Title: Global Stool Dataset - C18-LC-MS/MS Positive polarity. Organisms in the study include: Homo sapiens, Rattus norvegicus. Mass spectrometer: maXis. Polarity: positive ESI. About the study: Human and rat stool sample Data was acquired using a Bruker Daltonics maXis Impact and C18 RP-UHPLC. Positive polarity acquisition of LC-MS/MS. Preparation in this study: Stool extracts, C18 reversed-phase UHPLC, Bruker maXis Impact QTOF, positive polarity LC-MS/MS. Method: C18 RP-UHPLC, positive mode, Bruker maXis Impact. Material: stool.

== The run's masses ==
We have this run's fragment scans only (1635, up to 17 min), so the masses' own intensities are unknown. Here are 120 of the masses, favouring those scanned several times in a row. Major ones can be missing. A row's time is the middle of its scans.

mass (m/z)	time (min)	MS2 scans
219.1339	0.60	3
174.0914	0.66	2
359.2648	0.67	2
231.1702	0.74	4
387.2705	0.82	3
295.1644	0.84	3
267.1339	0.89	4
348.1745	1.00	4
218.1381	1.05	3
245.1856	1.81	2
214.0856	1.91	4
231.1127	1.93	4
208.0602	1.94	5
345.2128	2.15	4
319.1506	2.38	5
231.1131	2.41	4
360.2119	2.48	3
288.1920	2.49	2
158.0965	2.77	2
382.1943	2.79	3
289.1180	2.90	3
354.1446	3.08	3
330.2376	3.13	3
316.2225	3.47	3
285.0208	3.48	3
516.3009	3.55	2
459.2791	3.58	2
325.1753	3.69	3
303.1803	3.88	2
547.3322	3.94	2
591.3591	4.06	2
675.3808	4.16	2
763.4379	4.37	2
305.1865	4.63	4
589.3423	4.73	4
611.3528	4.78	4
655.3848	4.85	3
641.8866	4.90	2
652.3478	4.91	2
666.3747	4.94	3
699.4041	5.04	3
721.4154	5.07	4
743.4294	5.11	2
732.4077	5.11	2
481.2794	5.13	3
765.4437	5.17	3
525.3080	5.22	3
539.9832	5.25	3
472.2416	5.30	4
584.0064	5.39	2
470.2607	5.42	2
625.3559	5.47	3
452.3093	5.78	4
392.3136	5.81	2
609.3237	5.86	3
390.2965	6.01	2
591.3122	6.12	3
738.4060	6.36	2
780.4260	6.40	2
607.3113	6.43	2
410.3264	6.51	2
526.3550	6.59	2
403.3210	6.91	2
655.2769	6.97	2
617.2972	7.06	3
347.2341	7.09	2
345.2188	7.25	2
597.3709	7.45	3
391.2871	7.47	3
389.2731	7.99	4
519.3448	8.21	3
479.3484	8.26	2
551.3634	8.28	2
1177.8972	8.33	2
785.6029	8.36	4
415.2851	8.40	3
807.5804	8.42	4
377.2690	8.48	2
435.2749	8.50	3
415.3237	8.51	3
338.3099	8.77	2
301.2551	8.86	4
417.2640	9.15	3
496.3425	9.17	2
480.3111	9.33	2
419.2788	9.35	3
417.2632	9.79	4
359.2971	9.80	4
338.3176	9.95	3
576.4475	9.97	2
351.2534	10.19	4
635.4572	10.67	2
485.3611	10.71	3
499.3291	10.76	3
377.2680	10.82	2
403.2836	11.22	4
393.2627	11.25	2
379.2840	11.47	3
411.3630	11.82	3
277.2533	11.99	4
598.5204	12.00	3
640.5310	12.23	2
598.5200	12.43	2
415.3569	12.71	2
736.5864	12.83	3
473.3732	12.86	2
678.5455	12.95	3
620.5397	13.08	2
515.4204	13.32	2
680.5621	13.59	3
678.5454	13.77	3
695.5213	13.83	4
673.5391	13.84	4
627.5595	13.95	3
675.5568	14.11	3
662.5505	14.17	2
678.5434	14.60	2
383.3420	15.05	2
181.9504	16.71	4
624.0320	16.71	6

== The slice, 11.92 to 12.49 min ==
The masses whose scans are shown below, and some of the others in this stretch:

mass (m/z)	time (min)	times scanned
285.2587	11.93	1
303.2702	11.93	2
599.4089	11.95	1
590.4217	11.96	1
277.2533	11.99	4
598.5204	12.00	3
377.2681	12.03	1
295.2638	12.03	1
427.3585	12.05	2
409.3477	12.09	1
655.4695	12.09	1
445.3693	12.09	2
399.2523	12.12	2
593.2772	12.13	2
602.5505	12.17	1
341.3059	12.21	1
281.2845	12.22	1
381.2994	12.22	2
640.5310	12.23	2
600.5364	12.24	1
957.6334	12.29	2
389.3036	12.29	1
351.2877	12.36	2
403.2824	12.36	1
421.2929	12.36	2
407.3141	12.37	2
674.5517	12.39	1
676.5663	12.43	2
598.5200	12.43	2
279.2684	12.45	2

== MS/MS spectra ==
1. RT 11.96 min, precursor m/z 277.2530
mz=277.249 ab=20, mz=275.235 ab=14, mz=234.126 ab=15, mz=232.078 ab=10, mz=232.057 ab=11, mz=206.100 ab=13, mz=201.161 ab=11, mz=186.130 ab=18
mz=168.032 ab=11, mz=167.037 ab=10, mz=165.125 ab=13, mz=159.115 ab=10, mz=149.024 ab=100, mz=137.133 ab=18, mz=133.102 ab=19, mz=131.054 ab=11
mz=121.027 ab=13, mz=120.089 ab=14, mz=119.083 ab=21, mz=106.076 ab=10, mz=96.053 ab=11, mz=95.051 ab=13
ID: Tentative composition C19H33O+. A better scan would help confirm this. Some main peaks are unassigned, so the spectrum may be mixed.

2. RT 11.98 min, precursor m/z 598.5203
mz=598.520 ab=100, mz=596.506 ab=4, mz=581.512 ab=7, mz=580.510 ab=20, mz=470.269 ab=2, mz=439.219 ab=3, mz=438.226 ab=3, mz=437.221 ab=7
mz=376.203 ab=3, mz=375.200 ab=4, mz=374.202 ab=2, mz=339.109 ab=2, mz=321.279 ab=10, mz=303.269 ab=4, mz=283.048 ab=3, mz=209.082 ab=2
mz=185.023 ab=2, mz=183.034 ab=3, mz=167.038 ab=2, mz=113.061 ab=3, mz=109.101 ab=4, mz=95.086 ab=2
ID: Tentative composition C39H68NO3+. A better scan would help confirm this.
Peak formulas, by exact mass:
  95.086 = C7H11+
  109.101 = C8H13+
  113.061 = C6H9O2+
  303.269 = C21H35O+
  321.279 = C21H37O2+
  580.510 = C39H66NO2+ (loss of H2O)
  598.520 = C39H68NO3+ precursor

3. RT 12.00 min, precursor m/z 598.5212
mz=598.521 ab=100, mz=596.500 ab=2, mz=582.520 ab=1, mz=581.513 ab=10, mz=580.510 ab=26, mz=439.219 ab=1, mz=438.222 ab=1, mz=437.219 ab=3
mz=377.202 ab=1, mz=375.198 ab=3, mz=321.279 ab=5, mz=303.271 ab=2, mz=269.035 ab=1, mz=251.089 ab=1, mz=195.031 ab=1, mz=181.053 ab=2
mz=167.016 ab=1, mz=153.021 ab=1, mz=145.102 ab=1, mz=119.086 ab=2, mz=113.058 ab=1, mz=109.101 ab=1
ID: Tentative composition C39H68NO3+. A better scan would help confirm this.
Peak formulas, by exact mass:
  109.101 = C8H13+
  119.086 = C9H11+
  145.102 = C11H13+
  303.271 = C21H35O+
  321.279 = C21H37O2+
  580.510 = C39H66NO2+ (loss of H2O)
  598.521 = C39H68NO3+ precursor

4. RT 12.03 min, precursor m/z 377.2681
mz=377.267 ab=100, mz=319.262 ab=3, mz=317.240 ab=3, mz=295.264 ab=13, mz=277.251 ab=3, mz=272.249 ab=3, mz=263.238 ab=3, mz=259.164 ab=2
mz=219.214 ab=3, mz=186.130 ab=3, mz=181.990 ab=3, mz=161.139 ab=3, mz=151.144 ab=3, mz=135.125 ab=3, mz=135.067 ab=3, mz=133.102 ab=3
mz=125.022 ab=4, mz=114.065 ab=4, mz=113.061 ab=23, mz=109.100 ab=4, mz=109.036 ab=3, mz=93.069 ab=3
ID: Tentative composition C21H38NaO4+. The call may need more than this one scan.
Peak formulas, by exact mass:
  113.061 = C6H9O2+
  133.102 = C10H13+
  135.067 = C5H11O4+
  219.214 = C16H27+ (loss of C5H11NaO4)
  377.267 = C21H38NaO4+ precursor

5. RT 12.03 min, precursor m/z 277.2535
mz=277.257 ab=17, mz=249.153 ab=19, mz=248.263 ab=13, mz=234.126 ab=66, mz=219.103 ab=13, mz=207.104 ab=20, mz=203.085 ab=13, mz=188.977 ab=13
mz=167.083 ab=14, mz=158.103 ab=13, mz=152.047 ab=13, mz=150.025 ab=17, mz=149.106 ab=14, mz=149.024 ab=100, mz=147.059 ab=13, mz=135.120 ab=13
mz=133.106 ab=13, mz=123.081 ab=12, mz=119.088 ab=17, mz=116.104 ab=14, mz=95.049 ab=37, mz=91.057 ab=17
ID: Tentative composition C19H33O+. A better scan would help confirm this. Some main peaks are unassigned, so the spectrum may be mixed.

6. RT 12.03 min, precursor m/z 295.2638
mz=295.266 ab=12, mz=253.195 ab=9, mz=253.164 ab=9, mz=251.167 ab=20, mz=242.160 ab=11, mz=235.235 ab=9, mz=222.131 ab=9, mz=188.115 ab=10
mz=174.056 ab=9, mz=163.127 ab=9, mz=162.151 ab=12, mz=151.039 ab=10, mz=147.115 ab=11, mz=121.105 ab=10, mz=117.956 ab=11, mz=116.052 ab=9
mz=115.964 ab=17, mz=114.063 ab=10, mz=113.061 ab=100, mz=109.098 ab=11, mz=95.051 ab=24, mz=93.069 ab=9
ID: Tentative composition C19H35O2+.
Possible structures for C19H34O2 [M+H]+ (probability):
  Sterculic acid, CCCCCCCCC1=C(CCCCCCCC(=O)O)C1: 0.07
  tridecyl (2E,4E)-hexa-2,4-dienoate, CC=CC=CC(=O)OCCCCCCCCCCCCC: 0.04
  butan-2-yl (2E,4E)-3,7,11-trimethyldodeca-2,4-dienoate, CCC(C)OC(=O)C=C(C)C=CCC(C)CCCC(C)C: 0.04
  other: 0.85
Peak formulas, by exact mass:
  93.069 = C7H9+
  95.051 = C6H7O+
  113.061 = C6H9O2+ (loss of C13H26)
  295.266 = C19H35O2+ precursor

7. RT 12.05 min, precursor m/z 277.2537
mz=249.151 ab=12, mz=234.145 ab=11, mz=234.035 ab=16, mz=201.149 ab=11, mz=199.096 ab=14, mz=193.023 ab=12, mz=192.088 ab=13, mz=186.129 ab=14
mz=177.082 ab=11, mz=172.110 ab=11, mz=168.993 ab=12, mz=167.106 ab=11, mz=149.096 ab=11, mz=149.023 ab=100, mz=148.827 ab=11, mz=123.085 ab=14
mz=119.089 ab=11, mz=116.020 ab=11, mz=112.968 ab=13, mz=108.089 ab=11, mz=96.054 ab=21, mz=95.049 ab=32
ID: Tentative composition C19H33O+. A better scan would help confirm this. Some main peaks are unassigned, so the spectrum may be mixed.

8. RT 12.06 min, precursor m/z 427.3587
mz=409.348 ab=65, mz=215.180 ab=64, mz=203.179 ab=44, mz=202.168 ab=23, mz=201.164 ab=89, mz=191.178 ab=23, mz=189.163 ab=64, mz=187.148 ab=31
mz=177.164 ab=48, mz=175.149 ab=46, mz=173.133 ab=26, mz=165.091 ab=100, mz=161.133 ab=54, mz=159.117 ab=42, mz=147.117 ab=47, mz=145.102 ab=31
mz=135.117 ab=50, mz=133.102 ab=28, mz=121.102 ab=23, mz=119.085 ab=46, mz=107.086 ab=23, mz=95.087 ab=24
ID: Ion formula C29H47O2+; adduct and structure open.
Peak formulas, by exact mass:
  95.087 = C7H11+
  107.086 = C8H11+
  119.085 = C9H11+
  121.102 = C9H13+
  133.102 = C10H13+
  135.117 = C10H15+
  145.102 = C11H13+
  147.117 = C11H15+
  159.117 = C12H15+
  161.133 = C12H17+
  165.091 = C10H13O2+
  173.133 = C13H17+
  175.149 = C13H19+
  177.164 = C13H21+
  187.148 = C14H19+
  189.163 = C14H21+
  191.178 = C14H23+
  201.164 = C15H21+
  203.179 = C15H23+
  215.180 = C16H23+
  409.348 = C29H45O+ (loss of H2O)

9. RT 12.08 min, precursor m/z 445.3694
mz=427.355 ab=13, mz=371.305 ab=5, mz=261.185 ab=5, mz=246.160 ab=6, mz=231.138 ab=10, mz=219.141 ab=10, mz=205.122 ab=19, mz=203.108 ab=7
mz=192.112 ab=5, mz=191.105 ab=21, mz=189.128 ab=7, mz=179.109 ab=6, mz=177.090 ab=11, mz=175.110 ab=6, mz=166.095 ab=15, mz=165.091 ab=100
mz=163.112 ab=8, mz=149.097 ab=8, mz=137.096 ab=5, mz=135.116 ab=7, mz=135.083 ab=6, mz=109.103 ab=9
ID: Likely formula C29H48O3 ([M+H]+, ion C29H49O3+).
Possible structures for C29H48O3 [M+H]+ (probability):
  Cc1c(C)c2c(c(C)c1O)CCC(C)(CCCC(C)CCCC(C)CCCC(C)C=O)O2 (in silico): 0.10
  Cc1c(C)c2c(c(C)c1O)CC(=O)C(C)(CCCC(C)CCCC(C)CCCC(C)C)O2: 0.07
  Cc1c(C)c2c(c(C)c1O)CCC(C)(CCCC(C)CCCC(C)CCCC1(C)CO1)O2 (in silico): 0.03
  Cc1c(C)c2c(c(C)c1O)CCC(C)(CCCC(C)CCCC(C)CCC1OC1(C)C)O2 (in silico): 0.03
  other: 0.77
Peak formulas, by exact mass:
  109.103 = C8H13+
  135.116 = C10H15+
  137.096 = C9H13O+
  149.097 = C10H13O+
  163.112 = C11H15O+
  165.091 = C10H13O2+
  177.090 = C11H13O2+
  179.109 = C11H15O2+
  189.128 = C13H17O+
  203.108 = C13H15O2+
  205.122 = C13H17O2+
  219.141 = C14H19O2+
  231.138 = C15H19O2+
  261.185 = C17H25O2+ (loss of C12H24O)
  427.355 = C29H47O2+ (loss of H2O)

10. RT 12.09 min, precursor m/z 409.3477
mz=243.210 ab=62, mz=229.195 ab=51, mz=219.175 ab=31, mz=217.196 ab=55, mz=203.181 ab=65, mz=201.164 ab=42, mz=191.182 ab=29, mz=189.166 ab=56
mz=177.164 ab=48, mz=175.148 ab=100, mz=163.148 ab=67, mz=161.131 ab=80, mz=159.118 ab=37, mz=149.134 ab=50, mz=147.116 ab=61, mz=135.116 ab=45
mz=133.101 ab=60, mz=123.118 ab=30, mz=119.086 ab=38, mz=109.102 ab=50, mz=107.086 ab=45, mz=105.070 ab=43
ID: Ion formula C29H45O+; adduct and structure open.
Peak formulas, by exact mass:
  105.070 = C8H9+
  107.086 = C8H11+
  109.102 = C8H13+
  119.086 = C9H11+
  123.118 = C9H15+
  133.101 = C10H13+
  135.116 = C10H15+
  147.116 = C11H15+
  149.134 = C11H17+
  159.118 = C12H15+
  163.148 = C12H19+
  175.148 = C13H19+
  177.164 = C13H21+
  189.166 = C14H21+
  191.182 = C14H23+
  201.164 = C15H21+
  203.181 = C15H23+
  217.196 = C16H25+ (loss of C13H20O)
  219.175 = C15H23O+ (loss of C14H22)
  229.195 = C17H25+ (loss of C12H20O)
  243.210 = C18H27+ (loss of C11H18O)

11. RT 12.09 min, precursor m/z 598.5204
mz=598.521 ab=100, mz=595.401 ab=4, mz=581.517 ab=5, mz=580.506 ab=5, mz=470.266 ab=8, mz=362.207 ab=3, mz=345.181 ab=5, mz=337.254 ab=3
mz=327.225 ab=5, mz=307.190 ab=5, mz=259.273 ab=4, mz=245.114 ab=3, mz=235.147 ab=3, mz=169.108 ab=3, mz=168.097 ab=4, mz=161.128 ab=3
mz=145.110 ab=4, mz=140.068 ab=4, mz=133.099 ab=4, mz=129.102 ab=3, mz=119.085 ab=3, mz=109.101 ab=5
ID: Tentative composition C39H68NO3+. A better scan would help confirm this.

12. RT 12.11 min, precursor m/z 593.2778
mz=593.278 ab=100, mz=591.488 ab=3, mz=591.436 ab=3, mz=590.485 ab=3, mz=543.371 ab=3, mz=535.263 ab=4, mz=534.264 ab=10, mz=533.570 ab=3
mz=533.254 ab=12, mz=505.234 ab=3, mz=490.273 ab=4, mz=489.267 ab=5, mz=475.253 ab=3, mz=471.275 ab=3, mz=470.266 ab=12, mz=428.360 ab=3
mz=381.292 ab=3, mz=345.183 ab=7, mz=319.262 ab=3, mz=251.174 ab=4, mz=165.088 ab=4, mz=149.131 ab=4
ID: Tentative composition C35H37N4O5+. A better scan would help confirm this.
Peak formulas, by exact mass:
  149.131 = C6H17N2O2+
  165.088 = C5H13N2O4+
  533.254 = C33H33N4O3+ (loss of C2H4O2)
  535.263 = C34H35N2O4+ (loss of CH2N2O)
  593.278 = C35H37N4O5+ precursor

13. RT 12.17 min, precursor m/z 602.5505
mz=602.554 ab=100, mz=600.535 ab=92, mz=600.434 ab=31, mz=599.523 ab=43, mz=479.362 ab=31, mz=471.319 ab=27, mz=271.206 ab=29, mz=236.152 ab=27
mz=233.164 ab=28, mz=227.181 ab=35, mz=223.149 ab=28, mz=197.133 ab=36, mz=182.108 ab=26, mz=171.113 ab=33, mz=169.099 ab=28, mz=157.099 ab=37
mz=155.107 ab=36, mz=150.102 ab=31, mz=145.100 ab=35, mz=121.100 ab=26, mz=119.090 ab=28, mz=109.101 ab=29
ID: Ranked ion formulas (unconfirmed): C34H72N3O5+ 0.17.

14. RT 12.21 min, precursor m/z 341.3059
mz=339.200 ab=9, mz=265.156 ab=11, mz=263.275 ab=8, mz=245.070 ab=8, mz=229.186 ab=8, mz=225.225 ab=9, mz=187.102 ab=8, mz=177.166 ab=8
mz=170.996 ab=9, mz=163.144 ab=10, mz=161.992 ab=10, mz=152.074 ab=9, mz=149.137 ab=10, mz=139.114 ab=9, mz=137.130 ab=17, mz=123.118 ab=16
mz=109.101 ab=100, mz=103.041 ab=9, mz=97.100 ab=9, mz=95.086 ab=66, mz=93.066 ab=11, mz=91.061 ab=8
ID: Tentative composition C21H41O3+.
Peak formulas, by exact mass:
  95.086 = C7H11+
  97.100 = C7H13+
  103.041 = C4H7O3+
  109.101 = C8H13+
  123.118 = C9H15+
  139.114 = C9H15O+
  177.166 = C13H21+
  263.275 = C19H35+ (loss of C2H6O3)

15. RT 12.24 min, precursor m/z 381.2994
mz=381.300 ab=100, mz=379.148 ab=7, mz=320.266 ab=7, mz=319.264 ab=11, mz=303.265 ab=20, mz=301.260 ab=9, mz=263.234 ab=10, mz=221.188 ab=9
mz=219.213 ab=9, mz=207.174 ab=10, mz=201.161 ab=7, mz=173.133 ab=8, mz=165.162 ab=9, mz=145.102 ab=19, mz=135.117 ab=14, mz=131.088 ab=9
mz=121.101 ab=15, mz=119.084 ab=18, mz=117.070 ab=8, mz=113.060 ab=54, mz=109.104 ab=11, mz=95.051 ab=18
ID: No annotation.

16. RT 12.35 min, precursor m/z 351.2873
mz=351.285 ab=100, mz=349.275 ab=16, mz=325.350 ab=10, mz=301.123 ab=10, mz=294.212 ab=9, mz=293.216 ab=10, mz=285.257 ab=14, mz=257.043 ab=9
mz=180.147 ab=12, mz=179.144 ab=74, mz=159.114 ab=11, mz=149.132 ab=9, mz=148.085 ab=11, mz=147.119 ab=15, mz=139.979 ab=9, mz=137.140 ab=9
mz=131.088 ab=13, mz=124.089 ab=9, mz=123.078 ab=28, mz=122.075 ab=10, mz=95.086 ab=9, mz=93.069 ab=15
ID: Tentative composition C20H40NaO3+. Another ion of the same compound would help confirm this.

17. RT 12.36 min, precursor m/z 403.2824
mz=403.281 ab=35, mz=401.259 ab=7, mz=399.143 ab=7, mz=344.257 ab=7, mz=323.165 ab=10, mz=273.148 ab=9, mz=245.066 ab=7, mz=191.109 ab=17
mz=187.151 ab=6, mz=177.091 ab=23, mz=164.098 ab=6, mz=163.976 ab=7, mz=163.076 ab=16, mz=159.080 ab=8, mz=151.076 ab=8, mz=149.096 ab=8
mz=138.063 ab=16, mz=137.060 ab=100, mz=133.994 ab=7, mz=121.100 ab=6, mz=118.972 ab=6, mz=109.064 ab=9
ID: Ranked ion formulas (unconfirmed): C20H39N2O6+ 0.14.

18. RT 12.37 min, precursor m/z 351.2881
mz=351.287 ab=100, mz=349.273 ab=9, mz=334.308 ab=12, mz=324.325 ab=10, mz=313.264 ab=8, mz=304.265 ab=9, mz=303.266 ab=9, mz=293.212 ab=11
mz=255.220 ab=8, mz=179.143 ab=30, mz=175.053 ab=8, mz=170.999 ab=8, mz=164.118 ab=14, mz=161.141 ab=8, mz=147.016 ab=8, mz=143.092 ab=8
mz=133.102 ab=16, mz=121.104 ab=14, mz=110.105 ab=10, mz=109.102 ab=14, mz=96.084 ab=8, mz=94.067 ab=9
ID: Tentative composition C20H40NaO3+. Another ion of the same compound would help confirm this.

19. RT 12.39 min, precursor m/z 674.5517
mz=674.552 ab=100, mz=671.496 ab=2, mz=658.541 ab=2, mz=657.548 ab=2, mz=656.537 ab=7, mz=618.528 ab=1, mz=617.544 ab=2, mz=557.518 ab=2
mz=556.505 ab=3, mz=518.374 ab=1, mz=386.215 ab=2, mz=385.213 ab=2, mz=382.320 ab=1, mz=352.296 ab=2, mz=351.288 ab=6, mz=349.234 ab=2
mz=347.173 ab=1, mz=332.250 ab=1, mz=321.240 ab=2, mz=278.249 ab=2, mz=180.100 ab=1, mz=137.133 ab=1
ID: Losses from the precursor: H2O to 656.537. Ranked ion formulas (unconfirmed): C37H76N3O5S+ 0.31.

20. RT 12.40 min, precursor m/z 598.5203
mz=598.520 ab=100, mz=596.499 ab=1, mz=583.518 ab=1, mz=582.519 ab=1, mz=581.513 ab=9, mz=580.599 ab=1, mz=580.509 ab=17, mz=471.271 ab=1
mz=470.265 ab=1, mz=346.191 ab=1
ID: Losses from the precursor: H2O to 580.509. Ranked ion formulas (unconfirmed): C39H68NO3+ 0.89. If right, neutral C39H67NO3, [M+H]+.

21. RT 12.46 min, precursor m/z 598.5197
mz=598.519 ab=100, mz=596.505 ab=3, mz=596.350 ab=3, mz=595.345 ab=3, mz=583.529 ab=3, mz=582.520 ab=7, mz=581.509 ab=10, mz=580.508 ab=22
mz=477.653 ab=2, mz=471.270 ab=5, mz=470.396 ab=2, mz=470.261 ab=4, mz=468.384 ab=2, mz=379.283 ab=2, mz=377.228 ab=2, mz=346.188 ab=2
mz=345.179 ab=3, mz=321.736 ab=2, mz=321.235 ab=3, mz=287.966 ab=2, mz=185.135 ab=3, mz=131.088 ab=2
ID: Losses from the precursor: H2O to 580.508. Ranked ion formulas (unconfirmed): C34H68N3O5+ 0.14.

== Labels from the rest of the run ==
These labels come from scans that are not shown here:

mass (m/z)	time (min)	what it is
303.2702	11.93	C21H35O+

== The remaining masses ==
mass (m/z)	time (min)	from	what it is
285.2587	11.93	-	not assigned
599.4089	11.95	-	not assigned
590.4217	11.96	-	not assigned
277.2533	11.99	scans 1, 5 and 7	tentatively C19H33O+ (the spectrum may be mixed)
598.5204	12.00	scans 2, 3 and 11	tentatively C39H68NO3+
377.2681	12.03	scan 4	tentatively C21H38NaO4+
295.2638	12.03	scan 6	tentatively C19H35O2+
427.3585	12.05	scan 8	C29H47O2+
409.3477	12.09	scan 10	C29H45O+
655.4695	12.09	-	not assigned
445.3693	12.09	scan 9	probably C29H48O3 [M+H]+
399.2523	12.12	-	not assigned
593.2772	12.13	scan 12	tentatively C35H37N4O5+
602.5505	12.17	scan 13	not assigned
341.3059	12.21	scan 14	tentatively C21H41O3+
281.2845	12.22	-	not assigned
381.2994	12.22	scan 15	not assigned
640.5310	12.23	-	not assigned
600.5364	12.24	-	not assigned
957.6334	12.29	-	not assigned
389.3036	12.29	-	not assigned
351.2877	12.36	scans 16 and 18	tentatively C20H40NaO3+
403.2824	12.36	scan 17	not assigned
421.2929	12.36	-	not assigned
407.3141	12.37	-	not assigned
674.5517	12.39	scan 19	not assigned
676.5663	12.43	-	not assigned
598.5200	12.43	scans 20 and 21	not assigned
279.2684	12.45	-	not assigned